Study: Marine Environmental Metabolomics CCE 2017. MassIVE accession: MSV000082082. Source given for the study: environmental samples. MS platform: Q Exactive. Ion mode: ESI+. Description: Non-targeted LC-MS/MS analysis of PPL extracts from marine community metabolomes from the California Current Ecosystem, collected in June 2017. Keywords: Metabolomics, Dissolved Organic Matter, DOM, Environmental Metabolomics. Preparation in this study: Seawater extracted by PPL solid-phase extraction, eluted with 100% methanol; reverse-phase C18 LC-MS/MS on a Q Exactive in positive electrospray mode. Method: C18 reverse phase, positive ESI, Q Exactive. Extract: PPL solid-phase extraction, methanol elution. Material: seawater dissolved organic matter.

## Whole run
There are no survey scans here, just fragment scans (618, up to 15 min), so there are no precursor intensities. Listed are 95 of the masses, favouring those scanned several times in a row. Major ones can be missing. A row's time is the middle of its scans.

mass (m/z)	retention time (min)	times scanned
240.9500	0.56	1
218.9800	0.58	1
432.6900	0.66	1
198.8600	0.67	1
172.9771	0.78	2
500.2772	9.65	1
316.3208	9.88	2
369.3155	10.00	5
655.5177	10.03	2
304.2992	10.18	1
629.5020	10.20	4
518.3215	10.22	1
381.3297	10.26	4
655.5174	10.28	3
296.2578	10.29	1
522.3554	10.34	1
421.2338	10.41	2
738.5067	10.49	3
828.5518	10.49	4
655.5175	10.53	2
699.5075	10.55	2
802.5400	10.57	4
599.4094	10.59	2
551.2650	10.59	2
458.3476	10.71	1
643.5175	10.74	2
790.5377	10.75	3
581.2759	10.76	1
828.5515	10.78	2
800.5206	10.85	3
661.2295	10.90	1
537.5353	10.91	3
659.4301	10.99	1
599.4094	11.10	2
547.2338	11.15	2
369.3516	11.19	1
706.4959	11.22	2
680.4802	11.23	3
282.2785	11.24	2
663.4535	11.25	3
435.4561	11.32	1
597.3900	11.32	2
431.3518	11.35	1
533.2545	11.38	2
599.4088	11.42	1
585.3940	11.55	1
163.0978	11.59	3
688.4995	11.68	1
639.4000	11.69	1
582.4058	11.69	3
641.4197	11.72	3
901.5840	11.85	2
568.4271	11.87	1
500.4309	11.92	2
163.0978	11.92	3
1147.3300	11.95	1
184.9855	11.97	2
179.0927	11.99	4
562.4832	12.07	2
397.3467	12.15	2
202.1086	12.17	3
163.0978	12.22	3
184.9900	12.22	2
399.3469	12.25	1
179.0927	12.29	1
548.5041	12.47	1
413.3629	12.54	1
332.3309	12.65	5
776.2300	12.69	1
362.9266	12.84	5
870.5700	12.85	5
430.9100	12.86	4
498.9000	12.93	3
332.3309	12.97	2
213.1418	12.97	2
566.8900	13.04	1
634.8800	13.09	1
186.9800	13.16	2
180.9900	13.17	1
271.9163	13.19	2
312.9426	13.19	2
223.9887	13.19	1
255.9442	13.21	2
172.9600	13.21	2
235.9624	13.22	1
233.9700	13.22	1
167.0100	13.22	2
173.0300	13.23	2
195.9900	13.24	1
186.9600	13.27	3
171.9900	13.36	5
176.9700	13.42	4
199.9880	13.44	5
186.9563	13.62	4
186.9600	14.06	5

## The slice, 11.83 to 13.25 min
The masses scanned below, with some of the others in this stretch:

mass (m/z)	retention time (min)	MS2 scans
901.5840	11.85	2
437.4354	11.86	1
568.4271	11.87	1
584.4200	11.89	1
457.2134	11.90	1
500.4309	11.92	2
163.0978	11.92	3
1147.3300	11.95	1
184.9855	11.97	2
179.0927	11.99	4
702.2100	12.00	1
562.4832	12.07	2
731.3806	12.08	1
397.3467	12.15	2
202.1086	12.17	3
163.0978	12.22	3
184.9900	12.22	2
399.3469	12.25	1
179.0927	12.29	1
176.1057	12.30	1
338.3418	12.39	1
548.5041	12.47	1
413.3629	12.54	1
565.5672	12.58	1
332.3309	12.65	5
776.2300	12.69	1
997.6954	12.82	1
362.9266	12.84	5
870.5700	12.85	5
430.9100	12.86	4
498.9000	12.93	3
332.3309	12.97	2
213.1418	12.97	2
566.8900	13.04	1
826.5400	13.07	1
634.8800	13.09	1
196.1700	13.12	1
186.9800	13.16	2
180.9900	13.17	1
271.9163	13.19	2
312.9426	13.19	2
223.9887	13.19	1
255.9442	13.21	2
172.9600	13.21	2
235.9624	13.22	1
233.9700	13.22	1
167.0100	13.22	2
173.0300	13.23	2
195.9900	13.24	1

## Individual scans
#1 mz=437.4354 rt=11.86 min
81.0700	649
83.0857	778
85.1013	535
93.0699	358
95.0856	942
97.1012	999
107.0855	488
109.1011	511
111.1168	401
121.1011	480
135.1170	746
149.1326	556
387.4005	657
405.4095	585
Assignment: Neutral losses: CH4O to 405.4095. Candidate ion formulas, none certain: C29H57O2+ 0.89. If right, neutral C29H56O2, [M+H]+. Under C29H57O2+: fragment formulas: 405.4095 C28H53O+, 149.1326 C11H17+, 135.1170 C10H15+, 121.1011 C9H13+, 111.1168 C8H15+, 109.1011 C8H13+, 107.0855 C8H11+, 97.1012 C7H13+, 95.0856 C7H11+, 93.0699 C7H9+, 85.1013 C6H13+, 83.0857 C6H11+, 81.0700 C6H9+.

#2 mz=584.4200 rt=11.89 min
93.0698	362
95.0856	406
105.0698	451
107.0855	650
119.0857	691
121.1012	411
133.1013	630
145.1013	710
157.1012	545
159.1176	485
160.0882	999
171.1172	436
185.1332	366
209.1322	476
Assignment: By mass alone: 171.1172 C13H15+, 157.1012 C12H13+, 145.1013 C11H13+, 133.1013 C10H13+, 121.1012 C9H13+, 119.0857 C9H11+, 107.0855 C8H11+, 105.0698 C8H9+, 95.0856 C7H11+, 93.0698 C7H9+.

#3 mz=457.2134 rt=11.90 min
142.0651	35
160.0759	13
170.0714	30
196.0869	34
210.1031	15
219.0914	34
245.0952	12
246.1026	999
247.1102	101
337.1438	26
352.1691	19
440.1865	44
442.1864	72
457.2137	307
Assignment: Tentatively Sudan Black B, CC1(C)Nc2cccc3c(N=Nc4ccc(N=Nc5ccccc5)c5ccccc45)ccc(c23)N1 (C29H24N6, [M+H]+).
Annotated peaks:
- 246.1026 C16H12N3+
- 247.1102 C16H13N3+•
- 440.1865 C29H22N5+ loss of NH3
- 457.2137 C29H25N6+ (precursor)
Ranked candidates for C29H24N6 [M+H]+:
- Sudan Black B, CC1(C)Nc2cccc3c(N=Nc4ccc(N=Nc5ccccc5)c5ccccc45)ccc(c23)N1: 68%
- CC1(C)Nc2cccc3ccc(N=Nc4ccc(N=Nc5ccccc5)c5ccccc45)c(c23)N1: 8%
- none of these: 24%

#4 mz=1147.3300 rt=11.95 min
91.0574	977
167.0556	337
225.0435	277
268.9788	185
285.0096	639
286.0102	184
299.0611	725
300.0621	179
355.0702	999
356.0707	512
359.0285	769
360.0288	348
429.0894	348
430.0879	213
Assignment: Likely siloxane background ion.

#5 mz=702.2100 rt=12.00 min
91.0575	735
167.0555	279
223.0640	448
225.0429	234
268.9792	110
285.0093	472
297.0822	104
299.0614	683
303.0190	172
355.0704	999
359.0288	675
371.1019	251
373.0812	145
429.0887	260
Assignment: Likely siloxane background ion.

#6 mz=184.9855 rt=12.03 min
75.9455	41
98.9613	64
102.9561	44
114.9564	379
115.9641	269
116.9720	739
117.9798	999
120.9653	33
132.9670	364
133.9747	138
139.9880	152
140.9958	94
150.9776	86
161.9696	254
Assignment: Likely inorganic or metal-containing ion.

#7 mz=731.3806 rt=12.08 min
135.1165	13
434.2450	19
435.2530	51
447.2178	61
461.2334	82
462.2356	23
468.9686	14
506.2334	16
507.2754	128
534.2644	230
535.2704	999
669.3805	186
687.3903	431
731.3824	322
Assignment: Neutral losses: CO2 to 687.3903. Candidate ion formulas, none certain: C44H51N4O6+ 0.11.

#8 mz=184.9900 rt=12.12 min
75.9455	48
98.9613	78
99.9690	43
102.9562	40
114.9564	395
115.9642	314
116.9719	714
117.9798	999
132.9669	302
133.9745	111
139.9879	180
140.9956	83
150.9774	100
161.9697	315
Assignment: Likely inorganic or metal-containing ion.

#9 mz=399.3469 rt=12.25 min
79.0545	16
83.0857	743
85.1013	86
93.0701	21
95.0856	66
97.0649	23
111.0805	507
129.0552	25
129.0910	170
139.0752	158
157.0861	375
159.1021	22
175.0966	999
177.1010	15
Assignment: [M+H]+ of C24H46O4; a weak lead is 10-O-(2-ethylbutyl) 1-O-octyl decanedioate, CCCCCCCCOC(=O)CCCCCCCCC(=O)OCC(CC)CC or something close to it. Class: Fatty Acyls.
Annotated peaks:
- 83.0857 C6H11+
- 85.1013 C6H13+
- 95.0856 C7H11+
- 111.0805 C7H11O+
- 129.0910 C7H13O2+
- 139.0752 C8H11O2+
- 157.0861 C8H13O3+
- 175.0966 C8H15O4+

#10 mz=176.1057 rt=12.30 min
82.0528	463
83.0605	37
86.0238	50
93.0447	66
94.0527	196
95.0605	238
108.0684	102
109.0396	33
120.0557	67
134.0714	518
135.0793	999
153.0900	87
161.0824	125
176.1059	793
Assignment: By mass alone: 161.0824 C8H9N4+, 134.0714 C7H8N3+, 120.0557 C6H6N3+.

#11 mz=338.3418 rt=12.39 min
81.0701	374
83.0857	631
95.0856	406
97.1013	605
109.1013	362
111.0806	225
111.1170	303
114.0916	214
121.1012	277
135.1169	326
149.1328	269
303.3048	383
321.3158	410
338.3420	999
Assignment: Likely formula C22H43NO ([M+H]+, ion C22H44NO+). Class: Fatty Acyls.
Annotated peaks:
- 81.0701 C6H9+
- 83.0857 C6H11+
- 95.0856 C7H11+
- 97.1013 C7H13+
- 109.1013 C8H13+
- 111.0806 C7H11O+
- 111.1170 C8H15+
- 114.0916 C6H12NO+
- 121.1012 C9H13+
- 135.1169 C10H15+
- 149.1328 C11H17+
- 303.3048 C22H39+ loss of H2O + NH3
- 321.3158 C22H41O+ loss of NH3
- 338.3420 C22H44NO+ (precursor)

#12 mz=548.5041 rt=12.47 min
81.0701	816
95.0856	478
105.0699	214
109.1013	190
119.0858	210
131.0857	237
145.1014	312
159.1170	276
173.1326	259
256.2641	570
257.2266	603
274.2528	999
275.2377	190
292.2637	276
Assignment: Tentatively the lipid Cer 35:3;O2 (C35H65NO3, [M+H]+).
Annotated peaks:
- 81.0701 C6H9+
- 95.0856 C7H11+
- 105.0699 C8H9+
- 109.1013 C8H13+
- 119.0858 C9H11+
- 131.0857 C10H11+
- 145.1014 C11H13+
- 159.1170 C12H15+
- 173.1326 C13H17+
- 256.2641 C16H34NO+
- 257.2266 C19H29+
- 274.2528 C19H32N+
- 275.2377 C19H31O+
- 292.2637 C19H34NO+

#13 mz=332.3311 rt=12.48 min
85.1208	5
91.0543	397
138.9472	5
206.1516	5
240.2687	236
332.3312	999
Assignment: [M]+ of C23H42N; a weak lead is Benzyl-dimethyl-tetradecylammonium, CCCCCCCCCCCCCC[N+](C)(C)Cc1ccccc1 or something close to it. Class: Benzene and substituted derivatives.
Annotated peaks:
- 91.0543 C7H7+
- 240.2687 C16H34N+ loss of C7H8
- 332.3312 C23H42N+ (precursor)

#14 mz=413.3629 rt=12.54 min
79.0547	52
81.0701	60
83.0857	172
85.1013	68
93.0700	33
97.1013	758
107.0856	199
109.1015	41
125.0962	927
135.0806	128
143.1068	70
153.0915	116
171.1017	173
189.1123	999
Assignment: [M+H]+ of C25H48O4; a weak lead is 1-O-heptyl 10-O-octyl decanedioate, CCCCCCCCOC(=O)CCCCCCCCC(=O)OCCCCCCC or something close to it. Class: Fatty Acyls.
Annotated peaks:
- 79.0547 C6H7+
- 81.0701 C6H9+
- 83.0857 C6H11+
- 85.1013 C6H13+
- 97.1013 C7H13+
- 107.0856 C8H11+
- 109.1015 C8H13+
- 125.0962 C8H13O+
- 135.0806 C9H11O+
- 143.1068 C8H15O2+
- 153.0915 C9H13O2+
- 171.1017 C9H15O3+
- 189.1123 C9H17O4+

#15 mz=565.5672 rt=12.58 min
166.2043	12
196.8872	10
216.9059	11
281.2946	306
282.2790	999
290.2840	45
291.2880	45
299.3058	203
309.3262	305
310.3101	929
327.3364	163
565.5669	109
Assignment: [M+H]+ of C36H72N2O2; probably N-[2-(hexadecanoylamino)ethyl]octadecanamide, CCCCCCCCCCCCCCCCCC(=O)NCCNC(=O)CCCCCCCCCCCCCCC or a near isomer. Class: Fatty Acyls.
Annotated peaks:
- 281.2946 C18H37N2+
- 282.2790 C18H36NO+
- 290.2840 C20H36N+
- 299.3058 C18H39N2O+
- 309.3262 C20H41N2+
- 310.3101 C20H40NO+
- 327.3364 C20H43N2O+
- 565.5669 C36H73N2O2+ (precursor)

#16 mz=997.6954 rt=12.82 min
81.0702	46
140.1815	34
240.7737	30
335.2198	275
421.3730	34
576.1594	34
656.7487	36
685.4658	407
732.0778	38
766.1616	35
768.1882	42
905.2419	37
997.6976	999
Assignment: Ion formula probably C57H98NaO12+.
Annotated peaks:
- 81.0702 C6H9+
- 335.2198 C18H32NaO4+
- 997.6976 C57H98NaO12+ (precursor)

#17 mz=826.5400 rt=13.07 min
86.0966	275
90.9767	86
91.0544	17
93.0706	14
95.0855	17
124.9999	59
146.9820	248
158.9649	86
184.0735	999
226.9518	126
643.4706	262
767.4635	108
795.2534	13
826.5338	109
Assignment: Tentatively the lipid PC 40:10 (C48H76NO8P, [M+H]+). Another ion of the same compound would help confirm this.
Annotated peaks:
- 86.0966 C5H12N+
- 124.9999 C2H6O4P+
- 184.0735 C5H15NO4P+
- 767.4635 C45H68O8P+ loss of C3H9N
- 826.5338 C48H77NO8P+ (precursor)

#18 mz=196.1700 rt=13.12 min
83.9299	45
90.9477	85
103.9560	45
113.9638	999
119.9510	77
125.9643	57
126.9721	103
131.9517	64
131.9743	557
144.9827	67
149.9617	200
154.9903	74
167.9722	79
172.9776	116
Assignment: Likely inorganic or metal-containing ion.

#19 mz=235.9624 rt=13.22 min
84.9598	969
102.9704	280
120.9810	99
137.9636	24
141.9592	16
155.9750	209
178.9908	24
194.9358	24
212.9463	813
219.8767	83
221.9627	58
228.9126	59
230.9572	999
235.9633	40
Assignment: Likely inorganic or metal-containing ion.

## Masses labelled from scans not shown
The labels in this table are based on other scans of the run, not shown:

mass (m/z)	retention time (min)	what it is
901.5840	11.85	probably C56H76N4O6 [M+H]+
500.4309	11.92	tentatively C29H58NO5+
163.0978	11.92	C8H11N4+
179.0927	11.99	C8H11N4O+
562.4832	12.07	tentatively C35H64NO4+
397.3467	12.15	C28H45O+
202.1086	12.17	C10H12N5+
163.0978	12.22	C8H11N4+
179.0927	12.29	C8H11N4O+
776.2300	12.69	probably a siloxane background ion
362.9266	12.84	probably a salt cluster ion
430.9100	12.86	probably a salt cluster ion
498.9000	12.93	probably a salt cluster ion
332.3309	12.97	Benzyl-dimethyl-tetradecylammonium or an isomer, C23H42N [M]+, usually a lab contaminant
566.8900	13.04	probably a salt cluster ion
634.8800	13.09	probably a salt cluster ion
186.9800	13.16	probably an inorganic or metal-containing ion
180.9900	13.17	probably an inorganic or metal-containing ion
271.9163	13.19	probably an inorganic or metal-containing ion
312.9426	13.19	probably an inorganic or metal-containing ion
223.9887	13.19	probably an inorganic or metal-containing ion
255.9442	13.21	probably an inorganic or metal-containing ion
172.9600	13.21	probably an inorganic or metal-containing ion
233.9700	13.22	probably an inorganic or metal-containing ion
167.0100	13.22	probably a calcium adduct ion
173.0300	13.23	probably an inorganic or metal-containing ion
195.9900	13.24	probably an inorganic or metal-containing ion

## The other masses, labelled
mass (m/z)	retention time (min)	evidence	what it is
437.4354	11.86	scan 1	unlabelled
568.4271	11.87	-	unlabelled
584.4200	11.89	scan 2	unlabelled
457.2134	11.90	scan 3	tentatively Sudan Black B, C29H24N6 [M+H]+, usually a lab contaminant
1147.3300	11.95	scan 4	probably a siloxane background ion
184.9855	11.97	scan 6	probably an inorganic or metal-containing ion
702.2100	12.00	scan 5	probably a siloxane background ion
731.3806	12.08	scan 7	unlabelled
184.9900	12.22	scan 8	probably an inorganic or metal-containing ion
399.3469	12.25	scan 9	tentatively 10-O-(2-ethylbutyl) 1-O-octyl decanedioate or an isomer, C24H46O4 [M+H]+
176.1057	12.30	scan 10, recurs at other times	unlabelled (perhaps background, or a peak's tail)
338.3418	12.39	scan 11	probably C22H43NO [M+H]+
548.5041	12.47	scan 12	tentatively Cer 35:3;O2, C35H65NO3 [M+H]+
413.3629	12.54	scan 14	tentatively 1-O-heptyl 10-O-octyl decanedioate or an isomer, C25H48O4 [M+H]+, usually a lab contaminant
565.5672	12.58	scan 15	likely N-[2-(hexadecanoylamino)ethyl]octadecanamide or an isomer, C36H72N2O2 [M+H]+, usually a lab contaminant
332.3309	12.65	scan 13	tentatively Benzyl-dimethyl-tetradecylammonium or an isomer, C23H42N [M]+, usually a lab contaminant
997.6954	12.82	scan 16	tentatively C57H98NaO12+
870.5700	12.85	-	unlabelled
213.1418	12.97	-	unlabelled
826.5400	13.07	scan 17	tentatively PC 40:10, C48H76NO8P [M+H]+
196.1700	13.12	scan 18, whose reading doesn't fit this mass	unlabelled
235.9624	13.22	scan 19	probably an inorganic or metal-containing ion